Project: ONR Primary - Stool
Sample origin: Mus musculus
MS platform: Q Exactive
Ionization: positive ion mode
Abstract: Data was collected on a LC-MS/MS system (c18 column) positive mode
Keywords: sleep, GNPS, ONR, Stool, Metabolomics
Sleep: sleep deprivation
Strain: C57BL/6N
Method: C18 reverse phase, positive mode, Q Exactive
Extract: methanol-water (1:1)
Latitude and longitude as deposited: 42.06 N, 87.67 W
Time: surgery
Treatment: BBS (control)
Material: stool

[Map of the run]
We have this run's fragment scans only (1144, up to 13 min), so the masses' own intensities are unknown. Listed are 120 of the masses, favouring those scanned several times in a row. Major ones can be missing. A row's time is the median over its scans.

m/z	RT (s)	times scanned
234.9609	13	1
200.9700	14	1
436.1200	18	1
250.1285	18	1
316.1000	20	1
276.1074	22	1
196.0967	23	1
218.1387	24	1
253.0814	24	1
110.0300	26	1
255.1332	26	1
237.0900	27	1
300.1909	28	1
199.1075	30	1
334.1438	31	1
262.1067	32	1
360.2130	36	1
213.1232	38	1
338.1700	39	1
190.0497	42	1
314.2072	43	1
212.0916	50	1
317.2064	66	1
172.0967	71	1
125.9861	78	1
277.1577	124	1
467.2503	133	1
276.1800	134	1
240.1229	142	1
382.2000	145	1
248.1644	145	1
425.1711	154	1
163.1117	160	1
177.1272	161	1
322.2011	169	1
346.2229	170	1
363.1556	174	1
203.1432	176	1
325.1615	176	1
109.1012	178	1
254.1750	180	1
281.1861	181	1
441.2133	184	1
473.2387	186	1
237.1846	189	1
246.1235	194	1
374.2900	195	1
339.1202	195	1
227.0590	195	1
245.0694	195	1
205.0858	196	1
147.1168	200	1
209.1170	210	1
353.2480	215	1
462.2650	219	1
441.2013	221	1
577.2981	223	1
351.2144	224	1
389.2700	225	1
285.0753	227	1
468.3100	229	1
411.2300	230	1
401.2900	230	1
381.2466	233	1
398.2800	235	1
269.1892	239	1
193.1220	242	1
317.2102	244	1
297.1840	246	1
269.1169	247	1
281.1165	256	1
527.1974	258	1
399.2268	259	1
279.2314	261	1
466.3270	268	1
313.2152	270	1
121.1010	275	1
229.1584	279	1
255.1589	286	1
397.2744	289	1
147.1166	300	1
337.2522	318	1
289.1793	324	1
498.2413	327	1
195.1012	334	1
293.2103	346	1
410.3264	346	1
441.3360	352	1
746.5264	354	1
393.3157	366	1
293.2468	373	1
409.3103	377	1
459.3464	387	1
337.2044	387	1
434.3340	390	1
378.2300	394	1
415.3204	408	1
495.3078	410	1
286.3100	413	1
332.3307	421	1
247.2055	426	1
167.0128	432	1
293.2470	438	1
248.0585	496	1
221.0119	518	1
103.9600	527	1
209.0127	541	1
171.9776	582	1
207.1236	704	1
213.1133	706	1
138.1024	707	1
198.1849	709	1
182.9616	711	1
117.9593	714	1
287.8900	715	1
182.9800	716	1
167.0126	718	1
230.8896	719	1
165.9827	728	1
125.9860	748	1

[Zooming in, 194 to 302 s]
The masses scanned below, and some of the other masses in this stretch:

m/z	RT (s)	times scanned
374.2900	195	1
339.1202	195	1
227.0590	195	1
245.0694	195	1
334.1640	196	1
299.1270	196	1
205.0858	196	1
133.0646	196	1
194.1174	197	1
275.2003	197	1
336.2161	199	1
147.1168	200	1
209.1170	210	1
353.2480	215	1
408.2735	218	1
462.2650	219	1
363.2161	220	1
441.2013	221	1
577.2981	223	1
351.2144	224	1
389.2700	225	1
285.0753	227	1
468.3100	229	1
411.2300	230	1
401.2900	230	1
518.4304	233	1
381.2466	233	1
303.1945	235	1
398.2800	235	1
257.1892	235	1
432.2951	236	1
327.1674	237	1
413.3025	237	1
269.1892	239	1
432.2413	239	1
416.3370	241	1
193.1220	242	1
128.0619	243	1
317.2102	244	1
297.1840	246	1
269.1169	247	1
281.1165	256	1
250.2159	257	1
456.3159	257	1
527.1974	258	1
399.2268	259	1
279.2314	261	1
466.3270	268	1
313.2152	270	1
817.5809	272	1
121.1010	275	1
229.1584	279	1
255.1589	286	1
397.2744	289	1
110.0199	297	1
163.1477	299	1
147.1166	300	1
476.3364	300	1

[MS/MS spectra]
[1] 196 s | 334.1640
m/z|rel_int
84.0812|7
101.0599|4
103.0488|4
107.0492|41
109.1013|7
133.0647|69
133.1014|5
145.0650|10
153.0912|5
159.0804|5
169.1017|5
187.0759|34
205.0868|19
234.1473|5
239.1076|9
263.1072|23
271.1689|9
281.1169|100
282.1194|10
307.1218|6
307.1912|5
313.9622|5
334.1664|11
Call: Ion C18H24NO5+, likely [M+NH4]+ of C18H20O5; structure open.
Annotated peaks: 101.0599: C5H9O2+ | 107.0492: C7H7O+ | 109.1013: C8H13+ | 133.0647: C9H9O+ | 133.1014: C10H13+ | 145.0650: C10H9O+ | 153.0912: C9H13O2+ | 159.0804: C11H11O+ | 169.1017: C13H13+ | 187.0759: C12H11O2+ | 263.1072: C18H15O2+ | 281.1169: C18H17O3+ | 334.1664: C18H24NO5+ precursor

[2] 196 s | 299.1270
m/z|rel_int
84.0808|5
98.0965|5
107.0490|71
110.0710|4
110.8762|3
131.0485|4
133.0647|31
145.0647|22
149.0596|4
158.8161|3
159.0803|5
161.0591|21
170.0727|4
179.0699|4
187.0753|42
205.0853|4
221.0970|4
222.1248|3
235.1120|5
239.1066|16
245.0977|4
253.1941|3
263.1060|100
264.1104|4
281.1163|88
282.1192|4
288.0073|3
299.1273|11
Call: Comes out with scan 1, and together they fit one molecule, C18H20O5, as [M+NH4]+ there and [M+H-H2O]+ here. Without that clue: Enterolactone, C18H18O4, [M+H]+, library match (level 2). SMILES O=C1OCC(Cc2cccc(O)c2)C1Cc1cccc(O)c1. Class: Furanoid lignans.
Annotated peaks: 107.0490: C7H7O+ (*Cc1cccc(O)c1) | 133.0647: C9H9O+ | 145.0647: C10H9O+ | 149.0596: C9H9O2+ | 159.0803: C11H11O+ | 161.0591: C10H9O2+ | 179.0699: C10H11O3+ | 187.0753: C12H11O2+ | 205.0853: C12H13O3+ | 235.1120: C17H15O+ | 239.1066: C16H15O2+ | 263.1060: C18H15O2+ | 281.1163: C18H17O3+ | 299.1273: C18H19O4+ precursor

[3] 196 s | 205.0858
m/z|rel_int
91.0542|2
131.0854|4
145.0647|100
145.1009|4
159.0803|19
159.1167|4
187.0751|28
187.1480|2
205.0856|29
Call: Ion formula C12H13O3+; adduct and structure open.
Annotated peaks: 131.0854: C10H11+ | 145.0647: C10H9O+ | 159.0803: C11H11O+ | 187.0751: C12H11O2+ | 205.0856: C12H13O3+ precursor

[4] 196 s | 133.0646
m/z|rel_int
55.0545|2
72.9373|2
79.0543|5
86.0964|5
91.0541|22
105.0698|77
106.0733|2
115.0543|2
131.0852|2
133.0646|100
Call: Ion formula C9H9O+; adduct and structure open.
Annotated peaks: 79.0543: C6H7+ | 91.0541: C7H7+ | 105.0698: C8H9+ | 133.0646: C9H9O+ precursor

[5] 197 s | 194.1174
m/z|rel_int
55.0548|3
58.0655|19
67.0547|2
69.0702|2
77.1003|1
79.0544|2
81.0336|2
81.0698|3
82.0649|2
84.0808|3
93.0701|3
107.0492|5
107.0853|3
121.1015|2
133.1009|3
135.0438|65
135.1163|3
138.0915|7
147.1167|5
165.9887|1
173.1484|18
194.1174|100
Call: Ion formula C11H16NO2+; adduct and structure open.
Annotated peaks: 55.0548: C4H7+ | 58.0655: C3H8N+ | 81.0698: C6H9+ | 84.0808: C5H10N+ | 107.0492: C7H7O+ | 107.0853: C8H11+ | 133.1009: C10H13+ | 135.0438: C8H7O2+ | 135.1163: C10H15+ | 138.0915: C8H12NO+ | 194.1174: C11H16NO2+ precursor

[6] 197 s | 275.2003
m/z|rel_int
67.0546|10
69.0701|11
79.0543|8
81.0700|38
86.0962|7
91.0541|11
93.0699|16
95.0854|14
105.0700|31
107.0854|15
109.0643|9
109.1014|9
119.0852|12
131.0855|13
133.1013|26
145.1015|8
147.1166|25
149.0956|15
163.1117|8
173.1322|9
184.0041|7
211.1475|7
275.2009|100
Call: Precursor ion composition C18H27O2+; no structure assigned.
Annotated peaks: 67.0546: C5H7+ | 69.0701: C5H9+ | 79.0543: C6H7+ | 81.0700: C6H9+ | 91.0541: C7H7+ | 93.0699: C7H9+ | 95.0854: C7H11+ | 105.0700: C8H9+ | 107.0854: C8H11+ | 109.0643: C7H9O+ | 109.1014: C8H13+ | 119.0852: C9H11+ | 131.0855: C10H11+ | 133.1013: C10H13+ | 145.1015: C11H13+ | 147.1166: C11H15+ | 149.0956: C10H13O+ | 163.1117: C11H15O+ | 173.1322: C13H17+ | 211.1475: C16H19+ | 275.2009: C18H27O2+ precursor

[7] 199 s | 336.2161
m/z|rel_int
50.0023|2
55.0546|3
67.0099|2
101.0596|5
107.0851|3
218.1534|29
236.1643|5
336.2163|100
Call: Ion formula C19H30NO4+; adduct and structure open.
Annotated peaks: 50.0023: C3N+ | 55.0546: C4H7+ | 101.0596: C5H9O2+ | 107.0851: C8H11+ | 218.1534: C14H20NO+ | 236.1643: C14H22NO2+ | 336.2163: C19H30NO4+ precursor

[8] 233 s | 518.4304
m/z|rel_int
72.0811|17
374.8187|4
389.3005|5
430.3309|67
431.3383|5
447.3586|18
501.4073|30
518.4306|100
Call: Ion C31H56N3O3+, likely [M+H]+ of C31H55N3O3; structure open. Class: Steroids and steroid derivatives.
Annotated peaks: 72.0811: C4H10N+ | 430.3309: C27H44NO3+ | 447.3586: C27H47N2O3+ | 518.4306: C31H56N3O3+ precursor

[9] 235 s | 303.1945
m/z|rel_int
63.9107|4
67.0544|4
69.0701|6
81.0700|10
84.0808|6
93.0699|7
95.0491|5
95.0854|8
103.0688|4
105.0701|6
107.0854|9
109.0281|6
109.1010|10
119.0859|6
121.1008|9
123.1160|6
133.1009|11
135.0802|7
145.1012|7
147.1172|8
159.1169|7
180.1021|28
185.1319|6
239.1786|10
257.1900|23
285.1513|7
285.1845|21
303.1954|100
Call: Mass differences fit H2O to 285.1845, CH2O2 to 257.1900, CH2O2 + H2O to 239.1786. Fragments with one fitting formula: 159.1169 C12H15+, 147.1172 C11H15+, 145.1012 C11H13+, 135.0802 C9H11O+, 133.1009 C10H13+, 121.1008 C9H13+, 119.0859 C9H11+, 109.1010 C8H13+, 109.0281 C6H5O2+, 107.0854 C8H11+, 105.0701 C8H9+, 95.0854 C7H11+, 95.0491 C6H7O+, 93.0699 C7H9+, 84.0808 C5H10N+, 81.0700 C6H9+, 69.0701 C5H9+, 67.0544 C5H7+. Commonly read as 84.0808 (lysine or pipecolate immonium), though other structures fit. Formula: undetermined. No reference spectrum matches.

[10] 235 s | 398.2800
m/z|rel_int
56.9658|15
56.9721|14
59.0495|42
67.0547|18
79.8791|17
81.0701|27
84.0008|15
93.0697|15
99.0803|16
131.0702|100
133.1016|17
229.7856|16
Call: Fragments with one fitting formula: 133.1016 C10H13+, 131.0702 C6H11O3+, 99.0803 C6H11O+, 93.0697 C7H9+, 81.0701 C6H9+, 67.0547 C5H7+, 59.0495 C3H7O+. Formula: undetermined. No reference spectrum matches.

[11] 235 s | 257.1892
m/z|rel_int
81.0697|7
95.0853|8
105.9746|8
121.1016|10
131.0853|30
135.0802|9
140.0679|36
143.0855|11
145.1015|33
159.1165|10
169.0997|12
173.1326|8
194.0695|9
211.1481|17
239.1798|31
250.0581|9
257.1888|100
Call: Ion formula C18H25O+; adduct and structure open.
Annotated peaks: 81.0697: C6H9+ | 95.0853: C7H11+ | 121.1016: C9H13+ | 131.0853: C10H11+ | 135.0802: C9H11O+ | 143.0855: C11H11+ | 145.1015: C11H13+ | 159.1165: C12H15+ | 173.1326: C13H17+ | 211.1481: C16H19+ | 239.1798: C18H23+ | 257.1888: C18H25O+ precursor

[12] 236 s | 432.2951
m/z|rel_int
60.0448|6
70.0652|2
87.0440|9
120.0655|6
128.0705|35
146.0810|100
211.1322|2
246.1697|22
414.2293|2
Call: Ion formula probably C22H42NO7+. This scan alone may not settle the call.
Annotated peaks: 60.0448: C2H6NO+ | 87.0440: C4H7O2+ | 120.0655: C4H10NO3+ | 128.0705: C6H10NO2+ | 146.0810: C6H12NO3+ | 246.1697: C12H24NO4+

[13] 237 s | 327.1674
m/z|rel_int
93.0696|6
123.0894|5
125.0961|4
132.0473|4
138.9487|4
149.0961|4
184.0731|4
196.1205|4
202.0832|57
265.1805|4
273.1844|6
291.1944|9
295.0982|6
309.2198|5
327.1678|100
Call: Ion formula probably C17H24N2NaO3+.
Annotated peaks: 93.0696: C7H9+ | 123.0894: C5H12N2Na+ | 125.0961: C8H13O+ | 149.0961: C10H13O+ | 202.0832: C10H13NNaO2+ | 327.1678: C17H24N2NaO3+ precursor

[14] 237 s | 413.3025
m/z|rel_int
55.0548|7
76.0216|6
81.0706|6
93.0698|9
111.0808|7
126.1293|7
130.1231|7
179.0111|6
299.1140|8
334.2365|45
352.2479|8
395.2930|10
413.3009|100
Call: Mass differences fit H2O to 395.2930. Fragments with one fitting formula: 130.1231 C7H16NO+, 111.0808 C7H11O+, 93.0698 C7H9+, 55.0548 C4H7+. Formula: undetermined. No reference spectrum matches.

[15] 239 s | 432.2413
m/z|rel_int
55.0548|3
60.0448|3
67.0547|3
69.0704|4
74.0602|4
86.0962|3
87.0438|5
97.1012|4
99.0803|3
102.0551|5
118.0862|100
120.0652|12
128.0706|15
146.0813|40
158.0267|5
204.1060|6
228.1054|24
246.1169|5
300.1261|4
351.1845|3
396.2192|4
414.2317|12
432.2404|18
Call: Ion formula probably C21H38NO6S+. The call may need more than this one scan.
Annotated peaks: 69.0704: C5H9+ | 87.0438: C4H7O2+ | 102.0551: C4H8NO2+ | 118.0862: C5H12NO2+ | 120.0652: C4H10NO3+ | 128.0706: C6H10NO2+ | 146.0813: C6H12NO3+ | 158.0267: C6H8NO2S+ | 204.1060: C9H18NO2S+ | 228.1054: C11H18NO2S+ | 300.1261: C14H22NO4S+ | 414.2317: C21H36NO5S+ | 432.2404: C21H38NO6S+ precursor

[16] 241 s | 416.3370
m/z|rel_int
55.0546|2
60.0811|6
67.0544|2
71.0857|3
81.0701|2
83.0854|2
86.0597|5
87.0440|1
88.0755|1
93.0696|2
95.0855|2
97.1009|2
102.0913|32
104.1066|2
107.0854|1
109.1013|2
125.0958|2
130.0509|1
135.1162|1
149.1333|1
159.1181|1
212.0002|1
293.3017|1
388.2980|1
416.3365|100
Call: Ion formula probably C23H46NO5+.
Annotated peaks: 55.0546: C4H7+ | 60.0811: C3H10N+ | 67.0544: C5H7+ | 71.0857: C5H11+ | 81.0701: C6H9+ | 83.0854: C6H11+ | 86.0597: C4H8NO+ | 88.0755: C4H10NO+ | 93.0696: C7H9+ | 95.0855: C7H11+ | 97.1009: C7H13+ | 102.0913: C5H12NO+ | 104.1066: C5H14NO+ | 107.0854: C8H11+ | 109.1013: C8H13+ | 125.0958: C8H13O+ | 416.3365: C23H46NO5+ precursor

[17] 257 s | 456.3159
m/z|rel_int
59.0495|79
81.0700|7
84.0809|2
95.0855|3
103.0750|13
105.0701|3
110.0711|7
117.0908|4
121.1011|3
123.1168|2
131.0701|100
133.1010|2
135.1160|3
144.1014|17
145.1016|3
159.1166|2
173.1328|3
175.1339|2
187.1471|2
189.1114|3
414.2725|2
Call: Ion C21H46NO9+, likely [M+NH4]+ of C21H42O9; structure open.
Annotated peaks: 59.0495: C3H7O+ | 81.0700: C6H9+ | 103.0750: C5H11O2+ | 131.0701: C6H11O3+
Ranked candidates for C21H42O9 [M+NH4]+: CC(O)COC(C)COC(C)COC(C)COC(C)COC(C)COC(C)C(=O)O (in silico) 15% | CC(O)COC(C)COC(C)COC(C)COC(C)COC(C)COCCC(=O)O 5% | something else 80%

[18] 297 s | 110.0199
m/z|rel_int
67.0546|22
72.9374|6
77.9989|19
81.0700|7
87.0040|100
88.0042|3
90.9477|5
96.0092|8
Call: Formula: undetermined. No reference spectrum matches.

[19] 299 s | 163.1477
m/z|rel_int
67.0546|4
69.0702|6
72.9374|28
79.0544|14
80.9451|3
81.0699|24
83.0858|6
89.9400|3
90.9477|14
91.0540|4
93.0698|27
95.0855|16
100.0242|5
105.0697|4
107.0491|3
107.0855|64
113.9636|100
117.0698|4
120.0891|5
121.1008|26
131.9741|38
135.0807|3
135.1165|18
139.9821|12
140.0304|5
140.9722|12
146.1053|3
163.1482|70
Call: Ion formula C12H19+; adduct and structure open. This scan alone may not settle the call.

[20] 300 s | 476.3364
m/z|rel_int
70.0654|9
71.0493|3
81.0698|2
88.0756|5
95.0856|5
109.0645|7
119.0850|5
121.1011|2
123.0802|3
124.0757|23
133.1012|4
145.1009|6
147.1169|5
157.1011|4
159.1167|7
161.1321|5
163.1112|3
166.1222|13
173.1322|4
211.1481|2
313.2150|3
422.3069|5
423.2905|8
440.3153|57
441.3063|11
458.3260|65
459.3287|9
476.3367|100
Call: Ion formula C28H46NO5+; adduct and structure open.
Annotated peaks: 70.0654: C4H8N+ | 71.0493: C4H7O+ | 88.0756: C4H10NO+ | 95.0856: C7H11+ | 109.0645: C7H9O+ | 119.0850: C9H11+ | 124.0757: C7H10NO+ | 133.1012: C10H13+ | 145.1009: C11H13+ | 147.1169: C11H15+ | 157.1011: C12H13+ | 159.1167: C12H15+ | 161.1321: C12H17+ | 163.1112: C11H15O+ | 166.1222: C10H16NO+ | 173.1322: C13H17+ | 313.2150: C21H29O2+ | 423.2905: C28H39O3+ | 440.3153: C28H42NO3+ | 458.3260: C28H44NO4+ | 476.3367: C28H46NO5+ precursor

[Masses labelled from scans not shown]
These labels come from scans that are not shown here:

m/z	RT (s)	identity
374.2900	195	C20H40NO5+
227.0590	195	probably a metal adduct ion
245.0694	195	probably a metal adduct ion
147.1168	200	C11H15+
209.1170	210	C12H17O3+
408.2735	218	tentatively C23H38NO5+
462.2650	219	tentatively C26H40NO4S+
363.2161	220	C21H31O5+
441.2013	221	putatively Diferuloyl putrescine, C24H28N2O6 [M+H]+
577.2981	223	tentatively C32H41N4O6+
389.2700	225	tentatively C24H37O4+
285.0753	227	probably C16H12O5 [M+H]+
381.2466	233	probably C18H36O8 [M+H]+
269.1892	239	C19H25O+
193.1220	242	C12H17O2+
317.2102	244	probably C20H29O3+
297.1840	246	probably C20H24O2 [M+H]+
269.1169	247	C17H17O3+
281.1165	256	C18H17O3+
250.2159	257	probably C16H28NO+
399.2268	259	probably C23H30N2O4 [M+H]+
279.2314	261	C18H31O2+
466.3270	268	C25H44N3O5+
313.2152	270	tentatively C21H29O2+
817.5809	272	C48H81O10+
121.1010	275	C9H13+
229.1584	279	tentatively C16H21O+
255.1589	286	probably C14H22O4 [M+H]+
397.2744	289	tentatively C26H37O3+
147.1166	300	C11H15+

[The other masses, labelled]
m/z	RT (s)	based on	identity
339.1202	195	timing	probably [M+Na]+ of the molecule that gives 334.1640 (C18H20O5)
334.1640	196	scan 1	probably C18H20O5 [M+NH4]+
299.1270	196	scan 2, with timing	putatively Enterolactone, C18H18O4 [M+H]+, though it may just be [M+H-H2O]+ of the molecule that gives 334.1640 (C18H20O5)
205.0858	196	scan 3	C12H13O3+
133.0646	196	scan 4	C9H9O+
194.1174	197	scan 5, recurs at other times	C11H16NO2+ (perhaps background, or a peak's tail)
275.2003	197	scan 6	C18H27O2+
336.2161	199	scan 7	C19H30NO4+
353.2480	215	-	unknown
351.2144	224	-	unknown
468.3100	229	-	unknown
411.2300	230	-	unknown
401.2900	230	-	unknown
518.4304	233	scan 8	probably C31H55N3O3 [M+H]+
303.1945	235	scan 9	unknown
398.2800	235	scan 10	unknown
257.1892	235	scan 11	C18H25O+
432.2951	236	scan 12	tentatively C22H42NO7+
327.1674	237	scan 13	tentatively C17H24N2NaO3+
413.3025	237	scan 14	unknown
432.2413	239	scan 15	tentatively C21H38NO6S+
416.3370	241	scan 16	tentatively C23H46NO5+
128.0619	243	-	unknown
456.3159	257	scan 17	probably C21H42O9 [M+NH4]+
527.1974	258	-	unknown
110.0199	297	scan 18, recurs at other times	unknown (perhaps background, or a peak's tail)
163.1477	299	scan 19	probably C12H19+
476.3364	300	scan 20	C28H46NO5+

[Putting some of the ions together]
- At 196 s, 2 masses probably come from one molecule, C18H20O5: 334.1640 [M+NH4]+ and 339.1202 [M+Na]+.